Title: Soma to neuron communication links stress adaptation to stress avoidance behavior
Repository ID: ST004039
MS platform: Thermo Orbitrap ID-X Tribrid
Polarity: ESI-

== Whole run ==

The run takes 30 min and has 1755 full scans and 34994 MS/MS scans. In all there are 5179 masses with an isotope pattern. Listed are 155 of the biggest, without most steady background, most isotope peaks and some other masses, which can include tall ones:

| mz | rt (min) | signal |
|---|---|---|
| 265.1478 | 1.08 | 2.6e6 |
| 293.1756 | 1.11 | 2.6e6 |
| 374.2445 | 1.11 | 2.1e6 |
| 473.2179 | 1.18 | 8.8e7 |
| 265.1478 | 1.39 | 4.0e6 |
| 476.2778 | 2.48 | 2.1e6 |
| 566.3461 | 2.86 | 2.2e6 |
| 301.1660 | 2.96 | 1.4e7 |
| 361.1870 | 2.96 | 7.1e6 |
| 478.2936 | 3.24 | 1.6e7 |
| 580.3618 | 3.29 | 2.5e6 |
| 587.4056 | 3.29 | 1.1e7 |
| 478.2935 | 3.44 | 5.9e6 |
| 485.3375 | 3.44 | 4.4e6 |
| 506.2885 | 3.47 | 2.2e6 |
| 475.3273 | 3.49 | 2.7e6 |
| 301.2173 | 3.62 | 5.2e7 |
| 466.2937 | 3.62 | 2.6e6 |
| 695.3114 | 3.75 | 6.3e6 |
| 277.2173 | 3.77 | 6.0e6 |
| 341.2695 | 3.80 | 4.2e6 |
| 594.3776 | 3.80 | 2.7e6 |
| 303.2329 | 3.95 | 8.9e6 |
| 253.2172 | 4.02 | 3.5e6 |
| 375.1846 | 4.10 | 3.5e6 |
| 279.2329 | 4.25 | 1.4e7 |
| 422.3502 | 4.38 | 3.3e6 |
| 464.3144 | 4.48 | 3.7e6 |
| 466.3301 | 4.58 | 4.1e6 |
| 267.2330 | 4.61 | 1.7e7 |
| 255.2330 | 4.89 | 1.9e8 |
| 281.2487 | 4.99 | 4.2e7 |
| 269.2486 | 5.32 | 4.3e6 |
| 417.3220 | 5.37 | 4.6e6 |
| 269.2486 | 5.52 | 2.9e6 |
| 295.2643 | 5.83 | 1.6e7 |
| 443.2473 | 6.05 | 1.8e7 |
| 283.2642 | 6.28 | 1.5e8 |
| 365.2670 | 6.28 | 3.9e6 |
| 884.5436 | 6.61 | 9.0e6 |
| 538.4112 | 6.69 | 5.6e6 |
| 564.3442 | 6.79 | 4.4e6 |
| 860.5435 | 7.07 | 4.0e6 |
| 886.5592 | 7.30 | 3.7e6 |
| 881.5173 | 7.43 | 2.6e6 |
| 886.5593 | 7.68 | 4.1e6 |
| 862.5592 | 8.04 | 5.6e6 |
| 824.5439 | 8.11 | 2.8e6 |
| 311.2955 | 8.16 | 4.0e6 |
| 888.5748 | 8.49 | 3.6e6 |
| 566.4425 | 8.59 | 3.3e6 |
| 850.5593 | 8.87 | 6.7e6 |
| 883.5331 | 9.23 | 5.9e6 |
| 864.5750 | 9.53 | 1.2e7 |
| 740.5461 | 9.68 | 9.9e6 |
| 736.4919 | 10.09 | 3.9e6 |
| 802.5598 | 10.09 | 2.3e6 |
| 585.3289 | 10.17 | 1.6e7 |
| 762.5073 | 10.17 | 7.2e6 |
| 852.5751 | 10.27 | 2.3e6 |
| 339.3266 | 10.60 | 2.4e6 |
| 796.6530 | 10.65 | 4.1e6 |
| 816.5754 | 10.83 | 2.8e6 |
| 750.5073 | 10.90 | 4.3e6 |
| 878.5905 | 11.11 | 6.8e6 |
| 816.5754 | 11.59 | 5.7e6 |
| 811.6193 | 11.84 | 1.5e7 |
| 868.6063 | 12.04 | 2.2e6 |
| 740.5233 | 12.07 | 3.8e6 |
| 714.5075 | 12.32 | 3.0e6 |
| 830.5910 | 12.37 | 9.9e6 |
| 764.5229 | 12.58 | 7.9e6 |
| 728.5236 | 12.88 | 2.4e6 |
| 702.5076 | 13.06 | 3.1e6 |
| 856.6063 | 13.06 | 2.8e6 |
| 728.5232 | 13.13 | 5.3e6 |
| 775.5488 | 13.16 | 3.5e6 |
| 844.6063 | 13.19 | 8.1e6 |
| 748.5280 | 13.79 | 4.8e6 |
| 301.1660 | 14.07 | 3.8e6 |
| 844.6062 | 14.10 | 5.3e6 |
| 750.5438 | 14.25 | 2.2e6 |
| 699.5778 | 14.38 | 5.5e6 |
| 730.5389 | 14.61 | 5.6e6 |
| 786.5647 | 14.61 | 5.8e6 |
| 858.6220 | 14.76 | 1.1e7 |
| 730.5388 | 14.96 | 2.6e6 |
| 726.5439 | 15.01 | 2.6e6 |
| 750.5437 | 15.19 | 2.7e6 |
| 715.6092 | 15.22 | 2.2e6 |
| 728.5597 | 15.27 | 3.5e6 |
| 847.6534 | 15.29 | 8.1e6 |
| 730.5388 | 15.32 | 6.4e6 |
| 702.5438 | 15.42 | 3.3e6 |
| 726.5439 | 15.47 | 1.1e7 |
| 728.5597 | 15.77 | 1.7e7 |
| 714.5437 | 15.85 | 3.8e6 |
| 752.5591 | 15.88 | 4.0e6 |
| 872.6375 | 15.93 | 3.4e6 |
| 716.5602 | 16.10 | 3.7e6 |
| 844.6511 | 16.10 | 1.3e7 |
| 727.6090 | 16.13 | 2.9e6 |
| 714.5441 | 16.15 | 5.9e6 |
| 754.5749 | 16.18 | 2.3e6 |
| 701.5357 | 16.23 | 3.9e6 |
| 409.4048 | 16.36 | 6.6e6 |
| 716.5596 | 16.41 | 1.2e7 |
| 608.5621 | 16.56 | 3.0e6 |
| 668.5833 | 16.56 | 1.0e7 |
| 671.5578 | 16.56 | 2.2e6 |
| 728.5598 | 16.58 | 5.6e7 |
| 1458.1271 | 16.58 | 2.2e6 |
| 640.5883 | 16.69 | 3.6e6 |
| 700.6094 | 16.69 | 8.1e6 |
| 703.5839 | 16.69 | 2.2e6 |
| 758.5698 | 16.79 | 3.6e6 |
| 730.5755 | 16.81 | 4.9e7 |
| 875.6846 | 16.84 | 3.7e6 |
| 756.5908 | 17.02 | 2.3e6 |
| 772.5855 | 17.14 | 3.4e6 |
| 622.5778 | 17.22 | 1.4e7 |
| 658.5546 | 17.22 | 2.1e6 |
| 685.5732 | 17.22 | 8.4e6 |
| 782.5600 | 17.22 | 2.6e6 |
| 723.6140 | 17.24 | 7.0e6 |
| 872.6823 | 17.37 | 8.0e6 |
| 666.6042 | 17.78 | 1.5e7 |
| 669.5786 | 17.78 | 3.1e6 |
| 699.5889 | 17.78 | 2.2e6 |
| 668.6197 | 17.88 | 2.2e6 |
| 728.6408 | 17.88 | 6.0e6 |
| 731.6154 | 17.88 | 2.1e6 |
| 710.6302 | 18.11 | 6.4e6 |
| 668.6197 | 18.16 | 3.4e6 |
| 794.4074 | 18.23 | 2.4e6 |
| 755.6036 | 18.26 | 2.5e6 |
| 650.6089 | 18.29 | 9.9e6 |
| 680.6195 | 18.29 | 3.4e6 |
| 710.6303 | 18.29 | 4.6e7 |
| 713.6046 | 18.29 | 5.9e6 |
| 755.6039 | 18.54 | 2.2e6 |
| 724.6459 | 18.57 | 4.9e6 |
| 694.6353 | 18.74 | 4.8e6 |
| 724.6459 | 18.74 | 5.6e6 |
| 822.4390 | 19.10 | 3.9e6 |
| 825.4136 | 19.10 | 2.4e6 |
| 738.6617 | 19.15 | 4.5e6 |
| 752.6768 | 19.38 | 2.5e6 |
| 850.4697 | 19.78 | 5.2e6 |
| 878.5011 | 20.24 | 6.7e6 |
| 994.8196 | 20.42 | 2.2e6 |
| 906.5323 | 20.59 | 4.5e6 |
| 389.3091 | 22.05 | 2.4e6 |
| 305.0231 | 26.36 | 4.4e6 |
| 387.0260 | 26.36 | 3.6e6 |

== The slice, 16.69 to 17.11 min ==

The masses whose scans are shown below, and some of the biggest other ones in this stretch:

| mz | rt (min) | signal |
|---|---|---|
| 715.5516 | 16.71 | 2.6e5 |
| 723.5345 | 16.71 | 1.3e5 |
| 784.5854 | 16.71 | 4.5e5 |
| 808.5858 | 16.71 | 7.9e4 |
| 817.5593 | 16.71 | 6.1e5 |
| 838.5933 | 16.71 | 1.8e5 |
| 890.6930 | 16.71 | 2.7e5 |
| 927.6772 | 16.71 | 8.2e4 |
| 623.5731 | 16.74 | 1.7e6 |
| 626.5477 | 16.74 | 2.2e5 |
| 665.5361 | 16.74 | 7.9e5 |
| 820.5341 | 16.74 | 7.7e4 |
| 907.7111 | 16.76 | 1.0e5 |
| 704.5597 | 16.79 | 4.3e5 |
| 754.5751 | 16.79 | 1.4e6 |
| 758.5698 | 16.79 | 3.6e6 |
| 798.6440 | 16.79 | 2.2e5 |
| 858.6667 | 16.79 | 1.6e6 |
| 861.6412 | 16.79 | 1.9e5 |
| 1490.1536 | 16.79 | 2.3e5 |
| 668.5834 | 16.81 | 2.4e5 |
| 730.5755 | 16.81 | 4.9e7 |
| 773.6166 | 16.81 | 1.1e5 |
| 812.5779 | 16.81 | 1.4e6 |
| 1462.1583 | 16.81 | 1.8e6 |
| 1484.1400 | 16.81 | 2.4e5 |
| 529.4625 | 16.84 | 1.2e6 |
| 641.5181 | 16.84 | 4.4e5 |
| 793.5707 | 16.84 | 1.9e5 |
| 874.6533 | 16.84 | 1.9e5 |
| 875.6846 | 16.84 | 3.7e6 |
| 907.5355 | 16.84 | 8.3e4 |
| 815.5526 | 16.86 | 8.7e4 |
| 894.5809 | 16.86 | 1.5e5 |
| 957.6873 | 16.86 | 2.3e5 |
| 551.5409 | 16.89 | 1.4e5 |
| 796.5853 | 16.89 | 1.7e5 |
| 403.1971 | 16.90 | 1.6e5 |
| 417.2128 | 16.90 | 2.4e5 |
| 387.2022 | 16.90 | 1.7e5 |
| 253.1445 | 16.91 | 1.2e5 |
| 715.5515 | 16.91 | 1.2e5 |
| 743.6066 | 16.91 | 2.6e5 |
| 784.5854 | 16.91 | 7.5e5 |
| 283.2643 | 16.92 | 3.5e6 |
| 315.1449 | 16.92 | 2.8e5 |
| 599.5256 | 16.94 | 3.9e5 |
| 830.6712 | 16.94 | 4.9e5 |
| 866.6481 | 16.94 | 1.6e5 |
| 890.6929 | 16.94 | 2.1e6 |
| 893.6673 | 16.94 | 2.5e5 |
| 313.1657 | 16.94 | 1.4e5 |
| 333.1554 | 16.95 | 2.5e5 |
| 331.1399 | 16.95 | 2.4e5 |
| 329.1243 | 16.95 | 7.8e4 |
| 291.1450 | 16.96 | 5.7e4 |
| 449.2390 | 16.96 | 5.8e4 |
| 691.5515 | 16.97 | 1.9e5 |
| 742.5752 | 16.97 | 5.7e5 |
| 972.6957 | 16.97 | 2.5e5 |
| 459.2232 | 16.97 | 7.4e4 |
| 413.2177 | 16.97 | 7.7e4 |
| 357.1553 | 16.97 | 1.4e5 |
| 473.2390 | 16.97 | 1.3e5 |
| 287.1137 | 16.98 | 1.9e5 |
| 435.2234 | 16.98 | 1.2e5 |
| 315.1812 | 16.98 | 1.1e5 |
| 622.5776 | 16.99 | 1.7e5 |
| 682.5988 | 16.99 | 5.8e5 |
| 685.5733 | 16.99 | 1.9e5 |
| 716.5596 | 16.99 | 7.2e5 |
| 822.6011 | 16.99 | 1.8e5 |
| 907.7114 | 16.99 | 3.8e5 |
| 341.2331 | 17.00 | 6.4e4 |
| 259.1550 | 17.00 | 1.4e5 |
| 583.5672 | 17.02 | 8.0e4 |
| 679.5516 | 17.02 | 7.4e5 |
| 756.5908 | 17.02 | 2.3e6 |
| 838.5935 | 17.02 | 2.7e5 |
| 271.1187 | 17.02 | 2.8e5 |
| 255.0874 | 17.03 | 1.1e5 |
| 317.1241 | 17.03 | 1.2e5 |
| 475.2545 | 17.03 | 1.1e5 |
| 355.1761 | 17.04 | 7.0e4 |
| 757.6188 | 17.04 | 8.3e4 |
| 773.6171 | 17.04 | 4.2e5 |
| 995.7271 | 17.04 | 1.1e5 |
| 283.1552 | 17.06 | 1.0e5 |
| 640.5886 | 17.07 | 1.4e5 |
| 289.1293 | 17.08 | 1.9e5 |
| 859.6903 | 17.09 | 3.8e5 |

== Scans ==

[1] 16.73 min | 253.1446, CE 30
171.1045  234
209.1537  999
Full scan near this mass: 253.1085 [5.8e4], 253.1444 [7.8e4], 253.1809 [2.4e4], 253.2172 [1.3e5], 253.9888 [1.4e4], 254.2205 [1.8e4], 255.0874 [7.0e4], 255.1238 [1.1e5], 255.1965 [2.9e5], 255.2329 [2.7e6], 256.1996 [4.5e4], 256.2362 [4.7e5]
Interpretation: Tentative composition C14H21O4-. This scan alone may not settle the call. The spectrum may be mixed.

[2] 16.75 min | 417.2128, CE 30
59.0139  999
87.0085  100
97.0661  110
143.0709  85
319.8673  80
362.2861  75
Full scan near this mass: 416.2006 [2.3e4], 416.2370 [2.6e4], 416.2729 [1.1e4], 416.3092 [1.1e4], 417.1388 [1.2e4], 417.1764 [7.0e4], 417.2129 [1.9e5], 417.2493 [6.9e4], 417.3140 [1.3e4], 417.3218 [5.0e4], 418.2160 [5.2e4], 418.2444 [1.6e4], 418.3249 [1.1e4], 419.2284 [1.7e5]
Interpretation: Ion formula C20H33O9-; adduct and structure open. (p = 0.97).
Peaks: 59.0139 = C2H3O2- | 87.0085 = C3H3O3- | 97.0661 = C6H9O- | 143.0709 = C7H11O3-

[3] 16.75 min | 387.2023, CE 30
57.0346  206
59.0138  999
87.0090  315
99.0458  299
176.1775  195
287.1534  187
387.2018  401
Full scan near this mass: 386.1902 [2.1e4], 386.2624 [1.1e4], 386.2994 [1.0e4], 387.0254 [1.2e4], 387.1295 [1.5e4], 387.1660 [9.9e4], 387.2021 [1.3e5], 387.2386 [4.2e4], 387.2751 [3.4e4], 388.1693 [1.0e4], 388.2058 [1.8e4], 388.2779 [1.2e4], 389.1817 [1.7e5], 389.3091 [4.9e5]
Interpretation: Ion formula C19H31O8-; adduct and structure open. (p = 1.00).
Peaks: 57.0346 = C3H5O- | 59.0138 = C2H3O2- | 87.0090 = C3H3O3- | 99.0458 = C5H7O2- | 387.2018 = C19H31O8- precursor

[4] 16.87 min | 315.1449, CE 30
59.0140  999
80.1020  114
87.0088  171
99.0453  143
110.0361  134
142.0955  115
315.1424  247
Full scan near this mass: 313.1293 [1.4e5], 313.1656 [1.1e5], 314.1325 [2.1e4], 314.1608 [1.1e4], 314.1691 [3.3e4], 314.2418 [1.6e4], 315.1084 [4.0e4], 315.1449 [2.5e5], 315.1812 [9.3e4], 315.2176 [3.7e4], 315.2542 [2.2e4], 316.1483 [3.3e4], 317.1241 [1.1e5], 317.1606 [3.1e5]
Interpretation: Tentative composition C15H23O7-. (p = 0.59).
Peaks: 59.0140 = C2H3O2- | 87.0088 = C3H3O3- | 99.0453 = C5H7O2- | 315.1424 = C15H23O7- precursor

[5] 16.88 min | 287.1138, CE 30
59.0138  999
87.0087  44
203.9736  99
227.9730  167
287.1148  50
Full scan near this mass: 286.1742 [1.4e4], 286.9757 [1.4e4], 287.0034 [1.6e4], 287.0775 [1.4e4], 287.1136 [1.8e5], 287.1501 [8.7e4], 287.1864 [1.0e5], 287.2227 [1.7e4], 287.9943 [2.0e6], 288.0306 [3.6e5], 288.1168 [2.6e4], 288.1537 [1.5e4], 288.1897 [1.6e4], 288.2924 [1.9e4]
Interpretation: Tentative composition C13H19O7-. (p = 0.56) The spectrum may be mixed.
Peaks: 59.0138 = C2H3O2- | 87.0087 = C3H3O3- | 287.1148 = C13H19O7- precursor

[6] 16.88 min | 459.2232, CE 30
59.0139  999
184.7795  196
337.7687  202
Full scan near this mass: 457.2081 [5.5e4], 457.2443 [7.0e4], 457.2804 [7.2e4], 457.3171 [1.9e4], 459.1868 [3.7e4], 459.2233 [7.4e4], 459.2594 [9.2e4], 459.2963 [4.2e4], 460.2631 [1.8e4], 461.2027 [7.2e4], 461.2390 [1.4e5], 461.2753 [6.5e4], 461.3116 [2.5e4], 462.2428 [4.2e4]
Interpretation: Tentative composition C22H35O10-. Another ion of the same compound would help confirm this. (p = 0.89) The spectrum may be mixed.
Peaks: 59.0139 = C2H3O2-

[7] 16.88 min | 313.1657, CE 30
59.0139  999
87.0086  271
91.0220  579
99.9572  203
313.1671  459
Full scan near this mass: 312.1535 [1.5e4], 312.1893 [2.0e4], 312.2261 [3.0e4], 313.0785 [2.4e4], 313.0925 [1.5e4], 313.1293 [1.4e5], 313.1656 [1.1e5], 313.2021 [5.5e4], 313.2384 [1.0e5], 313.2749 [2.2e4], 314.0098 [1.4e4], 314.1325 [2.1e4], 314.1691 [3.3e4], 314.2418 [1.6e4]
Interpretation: Tentative composition C16H25O6-. This scan alone may not settle the call. (p = 0.79) The spectrum may be mixed.
Peaks: 59.0139 = C2H3O2- | 87.0086 = C3H3O3- | 313.1671 = C16H25O6- precursor

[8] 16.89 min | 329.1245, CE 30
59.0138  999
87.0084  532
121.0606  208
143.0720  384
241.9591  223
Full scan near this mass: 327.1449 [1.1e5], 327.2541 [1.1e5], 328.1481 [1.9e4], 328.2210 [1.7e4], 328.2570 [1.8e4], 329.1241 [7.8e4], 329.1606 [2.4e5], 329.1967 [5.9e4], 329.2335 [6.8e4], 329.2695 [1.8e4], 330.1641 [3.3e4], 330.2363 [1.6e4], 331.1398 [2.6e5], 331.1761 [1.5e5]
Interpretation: Tentative composition C15H21O8-. This scan alone may not settle the call. (p = 0.84) The spectrum may be mixed.
Peaks: 59.0138 = C2H3O2- | 87.0084 = C3H3O3- | 143.0720 = C7H11O3- (loss of C8H10O5)

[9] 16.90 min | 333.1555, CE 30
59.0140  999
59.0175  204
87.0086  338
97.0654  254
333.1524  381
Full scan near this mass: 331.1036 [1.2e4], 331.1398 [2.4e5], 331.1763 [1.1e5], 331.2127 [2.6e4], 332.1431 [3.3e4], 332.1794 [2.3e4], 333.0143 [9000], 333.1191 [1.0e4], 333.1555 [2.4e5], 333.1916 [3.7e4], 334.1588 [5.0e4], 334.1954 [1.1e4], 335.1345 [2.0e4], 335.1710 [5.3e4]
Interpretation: Ion formula C15H25O8-; adduct and structure open. This scan alone may not settle the call. (p = 0.96).
Peaks: 59.0140 = C2H3O2- | 87.0086 = C3H3O3- | 97.0654 = C6H9O- | 333.1524 = C15H25O8- precursor

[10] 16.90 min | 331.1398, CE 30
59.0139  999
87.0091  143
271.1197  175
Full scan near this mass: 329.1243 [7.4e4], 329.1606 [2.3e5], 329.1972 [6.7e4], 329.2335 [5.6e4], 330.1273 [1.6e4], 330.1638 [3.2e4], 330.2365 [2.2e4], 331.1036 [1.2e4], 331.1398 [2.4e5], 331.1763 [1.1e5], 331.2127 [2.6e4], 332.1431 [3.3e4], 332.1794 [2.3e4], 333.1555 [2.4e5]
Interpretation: Ion formula C15H23O8-; adduct and structure open. (p = 0.99).
Peaks: 59.0139 = C2H3O2- | 87.0091 = C3H3O3- | 271.1197 = C13H19O6- (loss of C2H4O2)

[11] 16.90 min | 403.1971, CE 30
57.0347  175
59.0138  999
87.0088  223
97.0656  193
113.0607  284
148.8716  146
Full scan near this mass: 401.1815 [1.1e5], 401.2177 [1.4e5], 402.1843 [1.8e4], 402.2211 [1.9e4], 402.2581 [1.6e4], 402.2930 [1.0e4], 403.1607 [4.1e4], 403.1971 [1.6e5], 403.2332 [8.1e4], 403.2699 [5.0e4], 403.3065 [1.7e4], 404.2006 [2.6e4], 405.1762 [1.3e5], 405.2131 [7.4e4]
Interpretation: Ion formula C19H31O9-; adduct and structure open. (p = 0.99).
Peaks: 57.0347 = C3H5O- | 59.0138 = C2H3O2- | 87.0088 = C3H3O3- | 97.0656 = C6H9O- | 113.0607 = C6H9O2-

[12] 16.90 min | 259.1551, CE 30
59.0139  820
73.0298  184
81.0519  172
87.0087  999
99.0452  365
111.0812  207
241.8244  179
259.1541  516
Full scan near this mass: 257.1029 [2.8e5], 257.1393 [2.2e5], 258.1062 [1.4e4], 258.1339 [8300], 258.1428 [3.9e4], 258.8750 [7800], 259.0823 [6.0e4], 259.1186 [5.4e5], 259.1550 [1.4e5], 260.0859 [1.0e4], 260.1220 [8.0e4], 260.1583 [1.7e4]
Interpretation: Ion formula C13H23O5-; adduct and structure open. (p = 1.00).
Peaks: 59.0139 = C2H3O2- | 73.0298 = C3H5O2- (loss of C10H18O3) | 87.0087 = C3H3O3- (loss of C10H20O2) | 99.0452 = C5H7O2- (loss of C8H16O3) | 111.0812 = C7H11O- (loss of C6H12O4) | 259.1541 = C13H23O5- precursor

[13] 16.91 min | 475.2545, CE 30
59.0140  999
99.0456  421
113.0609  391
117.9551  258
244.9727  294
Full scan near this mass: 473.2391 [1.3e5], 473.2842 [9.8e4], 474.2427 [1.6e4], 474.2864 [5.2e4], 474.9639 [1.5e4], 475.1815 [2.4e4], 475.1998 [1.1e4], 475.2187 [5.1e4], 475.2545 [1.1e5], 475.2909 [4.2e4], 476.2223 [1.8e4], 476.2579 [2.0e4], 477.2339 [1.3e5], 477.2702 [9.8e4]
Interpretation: Ion formula C23H39O10-; adduct and structure open. This scan alone may not settle the call. (p = 0.92) The spectrum may be mixed.
Peaks: 59.0140 = C2H3O2- | 99.0456 = C5H7O2- | 113.0609 = C6H9O2-

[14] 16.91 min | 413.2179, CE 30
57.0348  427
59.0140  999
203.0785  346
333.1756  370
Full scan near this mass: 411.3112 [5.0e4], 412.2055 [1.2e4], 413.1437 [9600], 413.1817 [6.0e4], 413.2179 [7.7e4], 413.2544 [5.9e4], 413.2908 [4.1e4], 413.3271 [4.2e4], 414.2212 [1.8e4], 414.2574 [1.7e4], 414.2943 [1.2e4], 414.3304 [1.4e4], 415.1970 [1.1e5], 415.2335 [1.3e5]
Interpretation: Ion formula C21H33O8-; adduct and structure open. (p = 0.90).
Peaks: 57.0348 = C3H5O- | 59.0140 = C2H3O2-

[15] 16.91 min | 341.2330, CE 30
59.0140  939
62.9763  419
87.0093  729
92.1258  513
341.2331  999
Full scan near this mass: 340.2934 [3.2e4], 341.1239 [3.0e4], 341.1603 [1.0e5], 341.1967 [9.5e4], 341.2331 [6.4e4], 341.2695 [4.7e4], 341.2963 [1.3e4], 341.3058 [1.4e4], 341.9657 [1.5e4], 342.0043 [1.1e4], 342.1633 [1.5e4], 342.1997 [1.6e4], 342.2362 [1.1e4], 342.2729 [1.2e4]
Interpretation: Ion formula C19H33O5-; adduct and structure open. (p = 0.97).
Peaks: 59.0140 = C2H3O2- | 87.0093 = C3H3O3- | 341.2331 = C19H33O5- precursor

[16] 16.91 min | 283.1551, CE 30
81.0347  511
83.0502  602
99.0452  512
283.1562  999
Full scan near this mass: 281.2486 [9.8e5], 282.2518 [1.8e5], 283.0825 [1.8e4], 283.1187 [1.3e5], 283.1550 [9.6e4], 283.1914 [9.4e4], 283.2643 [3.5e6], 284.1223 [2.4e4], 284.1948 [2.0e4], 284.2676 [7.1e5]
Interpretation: Likely formula C15H24O5 ([M-H]-, ion C15H23O5-). (p = 0.76) The spectrum may be mixed.
Peaks: 81.0347 = C5H5O- | 83.0502 = C5H7O- | 99.0452 = C5H7O2- (loss of C10H16O3) | 283.1562 = C15H23O5- precursor

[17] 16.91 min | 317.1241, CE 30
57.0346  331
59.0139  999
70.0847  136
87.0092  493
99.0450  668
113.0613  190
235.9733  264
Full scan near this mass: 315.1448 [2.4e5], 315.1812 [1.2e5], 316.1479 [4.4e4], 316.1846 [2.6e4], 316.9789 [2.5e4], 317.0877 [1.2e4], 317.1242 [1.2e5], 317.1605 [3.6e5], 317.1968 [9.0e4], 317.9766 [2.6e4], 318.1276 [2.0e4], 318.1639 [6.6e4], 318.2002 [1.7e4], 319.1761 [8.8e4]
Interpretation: Tentative composition C14H21O8-. (p = 0.57) The spectrum may be mixed.
Peaks: 57.0346 = C3H5O- | 59.0139 = C2H3O2- | 87.0092 = C3H3O3- | 99.0450 = C5H7O2- | 113.0613 = C6H9O2-

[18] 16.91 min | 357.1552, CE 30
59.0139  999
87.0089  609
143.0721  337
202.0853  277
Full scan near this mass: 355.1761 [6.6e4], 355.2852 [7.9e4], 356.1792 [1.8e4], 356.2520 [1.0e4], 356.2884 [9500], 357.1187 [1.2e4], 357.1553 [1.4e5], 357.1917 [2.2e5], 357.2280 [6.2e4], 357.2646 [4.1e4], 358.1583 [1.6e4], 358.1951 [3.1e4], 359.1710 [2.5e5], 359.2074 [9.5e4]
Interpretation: Tentative composition C17H25O8-. (p = 0.85) The spectrum may be mixed.
Peaks: 59.0139 = C2H3O2- | 87.0089 = C3H3O3- | 143.0721 = C7H11O3-

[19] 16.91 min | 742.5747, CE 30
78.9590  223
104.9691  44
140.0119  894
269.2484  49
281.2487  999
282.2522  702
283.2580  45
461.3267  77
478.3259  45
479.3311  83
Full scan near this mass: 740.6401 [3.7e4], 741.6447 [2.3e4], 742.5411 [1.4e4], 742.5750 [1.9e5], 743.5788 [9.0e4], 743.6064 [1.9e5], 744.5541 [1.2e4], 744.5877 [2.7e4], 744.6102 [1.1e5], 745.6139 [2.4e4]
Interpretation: Likely formula C42H82NO7P ([M-H]-, ion C42H81NO7P-). (p = 0.89).
Peaks: 78.9590 = O3P- | 140.0119 = C2H7NO4P- | 269.2484 = C17H33O2- | 281.2487 = C18H33O2-

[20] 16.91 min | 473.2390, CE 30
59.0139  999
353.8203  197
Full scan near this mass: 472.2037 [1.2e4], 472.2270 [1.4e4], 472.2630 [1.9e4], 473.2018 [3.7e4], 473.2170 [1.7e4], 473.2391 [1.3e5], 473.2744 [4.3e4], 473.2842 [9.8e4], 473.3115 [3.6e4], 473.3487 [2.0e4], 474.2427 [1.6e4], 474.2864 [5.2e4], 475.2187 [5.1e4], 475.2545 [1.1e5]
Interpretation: Tentative composition C23H37O10-. Another ion of the same compound would help confirm this. (p = 0.87) The spectrum may be mixed.
Peaks: 59.0139 = C2H3O2-

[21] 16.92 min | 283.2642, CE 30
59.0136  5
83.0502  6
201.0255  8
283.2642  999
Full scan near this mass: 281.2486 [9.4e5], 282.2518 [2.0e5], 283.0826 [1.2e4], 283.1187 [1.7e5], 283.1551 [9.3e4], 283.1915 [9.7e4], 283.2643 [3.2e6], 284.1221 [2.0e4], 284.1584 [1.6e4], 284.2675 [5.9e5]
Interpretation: Tentative composition C18H35O2-. May be an in-source fragment. (p = 0.88).
Peaks: 59.0136 = C2H3O2- | 83.0502 = C5H7O- | 283.2642 = C18H35O2- precursor

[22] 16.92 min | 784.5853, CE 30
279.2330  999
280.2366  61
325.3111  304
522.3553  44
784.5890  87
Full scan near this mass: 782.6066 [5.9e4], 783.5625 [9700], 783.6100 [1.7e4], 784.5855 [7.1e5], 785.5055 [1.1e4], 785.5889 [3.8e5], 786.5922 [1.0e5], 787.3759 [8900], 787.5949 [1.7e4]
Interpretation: [M-H]- of PE 18:2_21:0, C44H84NO8P (rule-based lipid annotation).
Peaks: 279.2330 = C18H31O2- | 325.3111 = C21H41O2- | 522.3553 = C26H53NO7P- | 784.5890 = C44H83NO8P- precursor

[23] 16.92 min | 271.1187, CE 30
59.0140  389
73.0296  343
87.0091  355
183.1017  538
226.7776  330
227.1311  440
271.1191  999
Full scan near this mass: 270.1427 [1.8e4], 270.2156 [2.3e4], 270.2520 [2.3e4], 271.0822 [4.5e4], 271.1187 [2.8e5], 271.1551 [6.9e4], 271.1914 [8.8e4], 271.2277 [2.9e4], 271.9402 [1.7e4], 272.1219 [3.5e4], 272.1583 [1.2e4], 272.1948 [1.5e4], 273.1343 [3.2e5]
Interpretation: Ion formula C13H19O6-; adduct and structure open. This scan alone may not settle the call.

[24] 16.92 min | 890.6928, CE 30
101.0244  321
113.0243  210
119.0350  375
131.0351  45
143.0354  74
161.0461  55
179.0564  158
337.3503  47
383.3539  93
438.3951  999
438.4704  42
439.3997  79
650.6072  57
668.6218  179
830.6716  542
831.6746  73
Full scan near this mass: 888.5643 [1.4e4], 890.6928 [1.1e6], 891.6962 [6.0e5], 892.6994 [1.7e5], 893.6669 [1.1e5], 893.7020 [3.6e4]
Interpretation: Likely formula C47H93NO10 ([M+CH3COO]-, ion C49H96NO12-). (p = 0.98).
Peaks: 101.0244 = C4H5O3- | 113.0243 = C5H5O3- | 119.0350 = C4H7O4- | 131.0351 = C5H7O4- | 143.0354 = C6H7O4- | 161.0461 = C6H9O5- | 179.0564 = C6H11O6- | 383.3539 = C24H47O3- | 438.3951 = C27H52NO3- | 668.6218 = C41H82NO5- | 830.6716 = C47H92NO10- (loss of C2H4O2)

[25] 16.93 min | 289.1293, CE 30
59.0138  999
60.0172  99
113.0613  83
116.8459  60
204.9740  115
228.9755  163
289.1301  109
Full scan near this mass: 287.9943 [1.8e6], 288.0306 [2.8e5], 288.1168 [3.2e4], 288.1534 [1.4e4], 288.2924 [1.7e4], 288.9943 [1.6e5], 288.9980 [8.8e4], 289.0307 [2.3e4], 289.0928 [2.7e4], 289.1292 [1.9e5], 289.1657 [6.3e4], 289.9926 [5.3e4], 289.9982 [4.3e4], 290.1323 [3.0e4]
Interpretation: Ion formula C13H21O7-; adduct and structure open. This scan alone may not settle the call. (p = 0.96) The spectrum may be mixed.
Peaks: 59.0138 = C2H3O2- | 113.0613 = C6H9O2- (loss of C7H12O5) | 289.1301 = C13H21O7- precursor

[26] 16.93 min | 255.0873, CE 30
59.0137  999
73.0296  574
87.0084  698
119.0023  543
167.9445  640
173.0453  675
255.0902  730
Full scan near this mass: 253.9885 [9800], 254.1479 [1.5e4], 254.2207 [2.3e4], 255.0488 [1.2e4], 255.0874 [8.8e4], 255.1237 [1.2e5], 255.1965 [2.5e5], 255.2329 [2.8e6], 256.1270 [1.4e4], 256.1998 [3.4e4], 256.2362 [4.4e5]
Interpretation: Tentative composition C12H15O6-. (p = 0.68) The spectrum may be mixed.
Peaks: 59.0137 = C2H3O2- (loss of C10H12O4) | 73.0296 = C3H5O2- (loss of C9H10O4) | 87.0084 = C3H3O3- (loss of C9H12O3) | 173.0453 = C7H9O5- (loss of C5H6O) | 255.0902 = C12H15O6- precursor

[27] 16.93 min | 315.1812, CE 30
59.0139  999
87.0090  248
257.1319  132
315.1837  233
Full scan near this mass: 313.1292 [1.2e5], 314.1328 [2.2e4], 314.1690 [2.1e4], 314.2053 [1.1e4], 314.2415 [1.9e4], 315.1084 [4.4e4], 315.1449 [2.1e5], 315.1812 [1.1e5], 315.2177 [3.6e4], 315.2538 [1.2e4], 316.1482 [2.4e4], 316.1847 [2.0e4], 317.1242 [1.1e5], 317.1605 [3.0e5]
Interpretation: Ion formula C16H27O6-; adduct and structure open. (p = 0.91).
Peaks: 59.0139 = C2H3O2- | 87.0090 = C3H3O3- | 315.1837 = C16H27O6- precursor

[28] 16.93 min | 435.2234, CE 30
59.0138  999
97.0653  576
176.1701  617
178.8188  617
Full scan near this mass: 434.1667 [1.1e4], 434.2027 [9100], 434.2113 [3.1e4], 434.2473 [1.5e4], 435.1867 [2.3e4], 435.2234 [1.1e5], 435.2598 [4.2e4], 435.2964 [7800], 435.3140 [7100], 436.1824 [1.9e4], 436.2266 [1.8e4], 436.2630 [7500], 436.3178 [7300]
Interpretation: Tentative composition C20H35O10-. This scan alone may not settle the call. (p = 0.71).
Peaks: 59.0138 = C2H3O2- | 97.0653 = C6H9O-

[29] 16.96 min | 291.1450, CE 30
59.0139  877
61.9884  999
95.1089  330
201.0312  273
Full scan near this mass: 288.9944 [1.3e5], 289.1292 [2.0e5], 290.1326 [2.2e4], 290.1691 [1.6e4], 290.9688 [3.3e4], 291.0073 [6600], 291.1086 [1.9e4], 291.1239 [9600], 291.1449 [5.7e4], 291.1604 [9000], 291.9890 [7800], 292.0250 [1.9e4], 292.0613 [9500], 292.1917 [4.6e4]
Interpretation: Ion formula C13H23O7-; adduct and structure open. Another ion of the same compound would help confirm this. Much of the strong signal is not assigned to this ion. The spectrum may be mixed.

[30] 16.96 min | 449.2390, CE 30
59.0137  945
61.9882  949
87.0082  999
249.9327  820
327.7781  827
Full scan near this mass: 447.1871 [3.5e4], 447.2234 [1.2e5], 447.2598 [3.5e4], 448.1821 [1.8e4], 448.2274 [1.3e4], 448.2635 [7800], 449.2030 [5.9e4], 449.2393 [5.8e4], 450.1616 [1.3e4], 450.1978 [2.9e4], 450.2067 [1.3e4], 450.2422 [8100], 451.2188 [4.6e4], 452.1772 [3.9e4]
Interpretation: Tentative composition C21H37O10-. Another ion of the same compound would help confirm this. Much of the strong signal is not assigned to this ion. The spectrum may be mixed.

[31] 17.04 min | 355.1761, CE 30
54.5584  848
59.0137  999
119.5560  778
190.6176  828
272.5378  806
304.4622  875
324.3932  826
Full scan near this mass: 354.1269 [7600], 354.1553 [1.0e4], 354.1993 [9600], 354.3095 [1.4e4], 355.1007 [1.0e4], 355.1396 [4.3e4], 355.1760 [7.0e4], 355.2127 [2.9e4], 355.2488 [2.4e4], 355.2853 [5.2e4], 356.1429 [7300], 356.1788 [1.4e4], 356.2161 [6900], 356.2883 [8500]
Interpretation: Tentative composition C18H27O7-. This scan alone may not settle the call. Much of the strong signal is not assigned to this ion. The spectrum may be mixed.

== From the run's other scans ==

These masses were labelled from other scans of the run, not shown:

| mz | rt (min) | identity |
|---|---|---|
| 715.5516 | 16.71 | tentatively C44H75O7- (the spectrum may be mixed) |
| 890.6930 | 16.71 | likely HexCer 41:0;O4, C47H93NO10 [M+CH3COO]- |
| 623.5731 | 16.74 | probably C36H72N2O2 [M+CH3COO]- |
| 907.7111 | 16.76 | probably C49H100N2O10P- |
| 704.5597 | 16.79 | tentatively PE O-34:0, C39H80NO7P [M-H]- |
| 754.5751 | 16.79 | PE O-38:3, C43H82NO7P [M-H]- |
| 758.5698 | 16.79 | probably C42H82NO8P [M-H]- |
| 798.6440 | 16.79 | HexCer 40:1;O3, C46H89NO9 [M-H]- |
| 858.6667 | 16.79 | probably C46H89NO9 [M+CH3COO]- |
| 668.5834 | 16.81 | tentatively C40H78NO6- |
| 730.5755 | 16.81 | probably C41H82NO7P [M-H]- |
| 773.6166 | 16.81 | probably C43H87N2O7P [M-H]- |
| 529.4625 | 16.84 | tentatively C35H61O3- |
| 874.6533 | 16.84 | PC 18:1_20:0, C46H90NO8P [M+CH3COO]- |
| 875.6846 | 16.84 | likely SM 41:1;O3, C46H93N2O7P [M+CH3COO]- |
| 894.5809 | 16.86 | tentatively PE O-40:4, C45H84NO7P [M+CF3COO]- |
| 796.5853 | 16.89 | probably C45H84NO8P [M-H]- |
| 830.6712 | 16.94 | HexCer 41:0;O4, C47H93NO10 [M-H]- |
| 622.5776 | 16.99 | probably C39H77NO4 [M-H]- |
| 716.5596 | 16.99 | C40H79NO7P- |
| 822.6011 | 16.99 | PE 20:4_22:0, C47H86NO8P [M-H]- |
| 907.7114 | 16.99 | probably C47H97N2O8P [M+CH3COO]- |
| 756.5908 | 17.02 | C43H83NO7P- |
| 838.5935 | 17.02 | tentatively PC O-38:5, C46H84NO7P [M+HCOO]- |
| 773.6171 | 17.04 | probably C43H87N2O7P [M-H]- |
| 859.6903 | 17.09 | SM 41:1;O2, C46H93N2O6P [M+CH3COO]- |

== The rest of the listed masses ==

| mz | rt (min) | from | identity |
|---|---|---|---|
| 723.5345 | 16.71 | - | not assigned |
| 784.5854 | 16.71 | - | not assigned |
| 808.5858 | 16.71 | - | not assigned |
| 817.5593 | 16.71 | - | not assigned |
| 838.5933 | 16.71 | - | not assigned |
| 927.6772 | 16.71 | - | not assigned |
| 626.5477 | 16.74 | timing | probably [M+NO3]- of the molecule that gives 623.5731 (C36H72N2O2) |
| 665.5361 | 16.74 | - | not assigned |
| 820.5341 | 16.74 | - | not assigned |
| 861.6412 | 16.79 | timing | probably [M+NO3]- of the molecule that gives 798.6440 (HexCer 40:1;O3) |
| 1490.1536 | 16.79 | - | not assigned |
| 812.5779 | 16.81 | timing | probably [M-H+CH3COONa]- of the molecule that gives 730.5755 (C41H82NO7P) |
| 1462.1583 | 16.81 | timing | probably [2M-H]- of the molecule that gives 730.5755 (C41H82NO7P) |
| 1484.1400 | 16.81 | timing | probably [2M+Na-2H]- of the molecule that gives 730.5755 (C41H82NO7P) |
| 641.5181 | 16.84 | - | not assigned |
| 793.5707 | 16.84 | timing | probably [M+NO3]- of the molecule that gives 730.5755 (C41H82NO7P) |
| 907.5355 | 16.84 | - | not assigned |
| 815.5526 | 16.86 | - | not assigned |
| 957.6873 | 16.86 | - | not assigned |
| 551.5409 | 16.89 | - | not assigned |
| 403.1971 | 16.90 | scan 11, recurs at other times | C19H31O9- (perhaps background, or a peak's tail) |
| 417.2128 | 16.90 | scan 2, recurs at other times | C20H33O9- (perhaps background, or a peak's tail) |
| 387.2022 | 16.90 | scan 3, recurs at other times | C19H31O8- (perhaps background, or a peak's tail) |
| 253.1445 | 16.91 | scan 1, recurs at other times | tentatively C14H21O4- (the spectrum may be mixed) (perhaps background, or a peak's tail) |
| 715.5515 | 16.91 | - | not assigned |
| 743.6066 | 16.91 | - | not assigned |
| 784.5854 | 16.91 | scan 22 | PE 18:2_21:0, C44H84NO8P [M-H]- |
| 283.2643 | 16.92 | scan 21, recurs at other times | tentatively C18H35O2- (perhaps background, or a peak's tail) |
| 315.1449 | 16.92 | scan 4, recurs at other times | tentatively C15H23O7- (perhaps background, or a peak's tail) |
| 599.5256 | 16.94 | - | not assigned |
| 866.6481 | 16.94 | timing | probably [M+Cl]- of the molecule that gives 830.6712 (HexCer 41:0;O4) |
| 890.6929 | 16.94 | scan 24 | probably C47H93NO10 [M+CH3COO]- |
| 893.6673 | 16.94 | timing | probably [M+NO3]- of the molecule that gives 830.6712 (HexCer 41:0;O4) |
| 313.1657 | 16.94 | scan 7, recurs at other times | tentatively C16H25O6- (the spectrum may be mixed) (perhaps background, or a peak's tail) |
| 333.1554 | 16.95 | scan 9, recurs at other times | probably C15H25O8- (perhaps background, or a peak's tail) |
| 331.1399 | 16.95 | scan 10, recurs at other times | C15H23O8- (perhaps background, or a peak's tail) |
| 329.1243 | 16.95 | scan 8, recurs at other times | tentatively C15H21O8- (the spectrum may be mixed) (perhaps background, or a peak's tail) |
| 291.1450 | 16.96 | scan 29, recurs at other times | probably C13H23O7- (the spectrum may be mixed) (perhaps background, or a peak's tail) |
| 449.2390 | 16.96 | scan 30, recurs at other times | tentatively C21H37O10- (the spectrum may be mixed) (perhaps background, or a peak's tail) |
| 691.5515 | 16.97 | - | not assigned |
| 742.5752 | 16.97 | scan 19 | probably C42H82NO7P [M-H]- |
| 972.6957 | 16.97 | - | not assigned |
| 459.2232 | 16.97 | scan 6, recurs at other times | tentatively C22H35O10- (the spectrum may be mixed) (perhaps background, or a peak's tail) |
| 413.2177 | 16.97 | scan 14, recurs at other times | C21H33O8- (perhaps background, or a peak's tail) |
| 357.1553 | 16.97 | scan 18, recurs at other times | tentatively C17H25O8- (the spectrum may be mixed) (perhaps background, or a peak's tail) |
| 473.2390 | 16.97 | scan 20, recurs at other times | tentatively C23H37O10- (the spectrum may be mixed) (perhaps background, or a peak's tail) |
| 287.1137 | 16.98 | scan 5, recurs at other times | tentatively C13H19O7- (the spectrum may be mixed) (perhaps background, or a peak's tail) |
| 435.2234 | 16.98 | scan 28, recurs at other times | tentatively C20H35O10- (perhaps background, or a peak's tail) |
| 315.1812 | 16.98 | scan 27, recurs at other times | C16H27O6- (perhaps background, or a peak's tail) |
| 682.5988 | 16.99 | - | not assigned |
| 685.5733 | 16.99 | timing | probably [M+NO3]- of the molecule that gives 622.5776 (C39H77NO4) |
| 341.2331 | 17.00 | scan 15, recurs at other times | C19H33O5- (perhaps background, or a peak's tail) |
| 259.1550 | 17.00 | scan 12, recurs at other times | C13H23O5- (perhaps background, or a peak's tail) |
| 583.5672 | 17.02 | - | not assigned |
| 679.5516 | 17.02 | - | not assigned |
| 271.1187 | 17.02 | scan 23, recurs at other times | probably C13H19O6- (perhaps background, or a peak's tail) |
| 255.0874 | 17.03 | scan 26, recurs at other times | tentatively C12H15O6- (the spectrum may be mixed) (perhaps background, or a peak's tail) |
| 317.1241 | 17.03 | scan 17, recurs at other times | tentatively C14H21O8- (the spectrum may be mixed) (perhaps background, or a peak's tail) |
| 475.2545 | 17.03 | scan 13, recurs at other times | probably C23H39O10- (the spectrum may be mixed) (perhaps background, or a peak's tail) |
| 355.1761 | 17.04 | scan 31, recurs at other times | tentatively C18H27O7- (the spectrum may be mixed) (perhaps background, or a peak's tail) |
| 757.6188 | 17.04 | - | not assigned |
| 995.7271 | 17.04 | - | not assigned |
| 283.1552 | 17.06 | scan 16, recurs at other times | probably C15H24O5 [M-H]- (the spectrum may be mixed) (perhaps background, or a peak's tail) |
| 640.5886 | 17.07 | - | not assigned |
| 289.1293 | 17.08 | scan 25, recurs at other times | probably C13H21O7- (the spectrum may be mixed) (perhaps background, or a peak's tail) |

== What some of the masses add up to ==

- At 16.74 min, 2 masses probably come from one molecule, C36H72N2O2: 623.5731 [M+CH3COO]- and 626.5477 [M+NO3]-.
- At 16.79 min, 2 masses probably come from one molecule, HexCer 40:1;O3 (C46H89NO9): 798.6440 [M-H]- and 861.6412 [M+NO3]-.
- At 16.81 min, 5 masses probably come from one molecule, C41H82NO7P: 730.5755 [M-H]-, 793.5707 [M+NO3]-, 812.5779 [M-H+CH3COONa]-, 1462.1583 [2M-H]- and 1484.1400 [2M+Na-2H]-.
- At 16.94 min, 3 masses probably come from one molecule, HexCer 41:0;O4 (C47H93NO10): 830.6712 [M-H]-, 866.6481 [M+Cl]- and 893.6673 [M+NO3]-.
- At 16.99 min, 2 masses probably come from one molecule, C39H77NO4: 622.5776 [M-H]- and 685.5733 [M+NO3]-.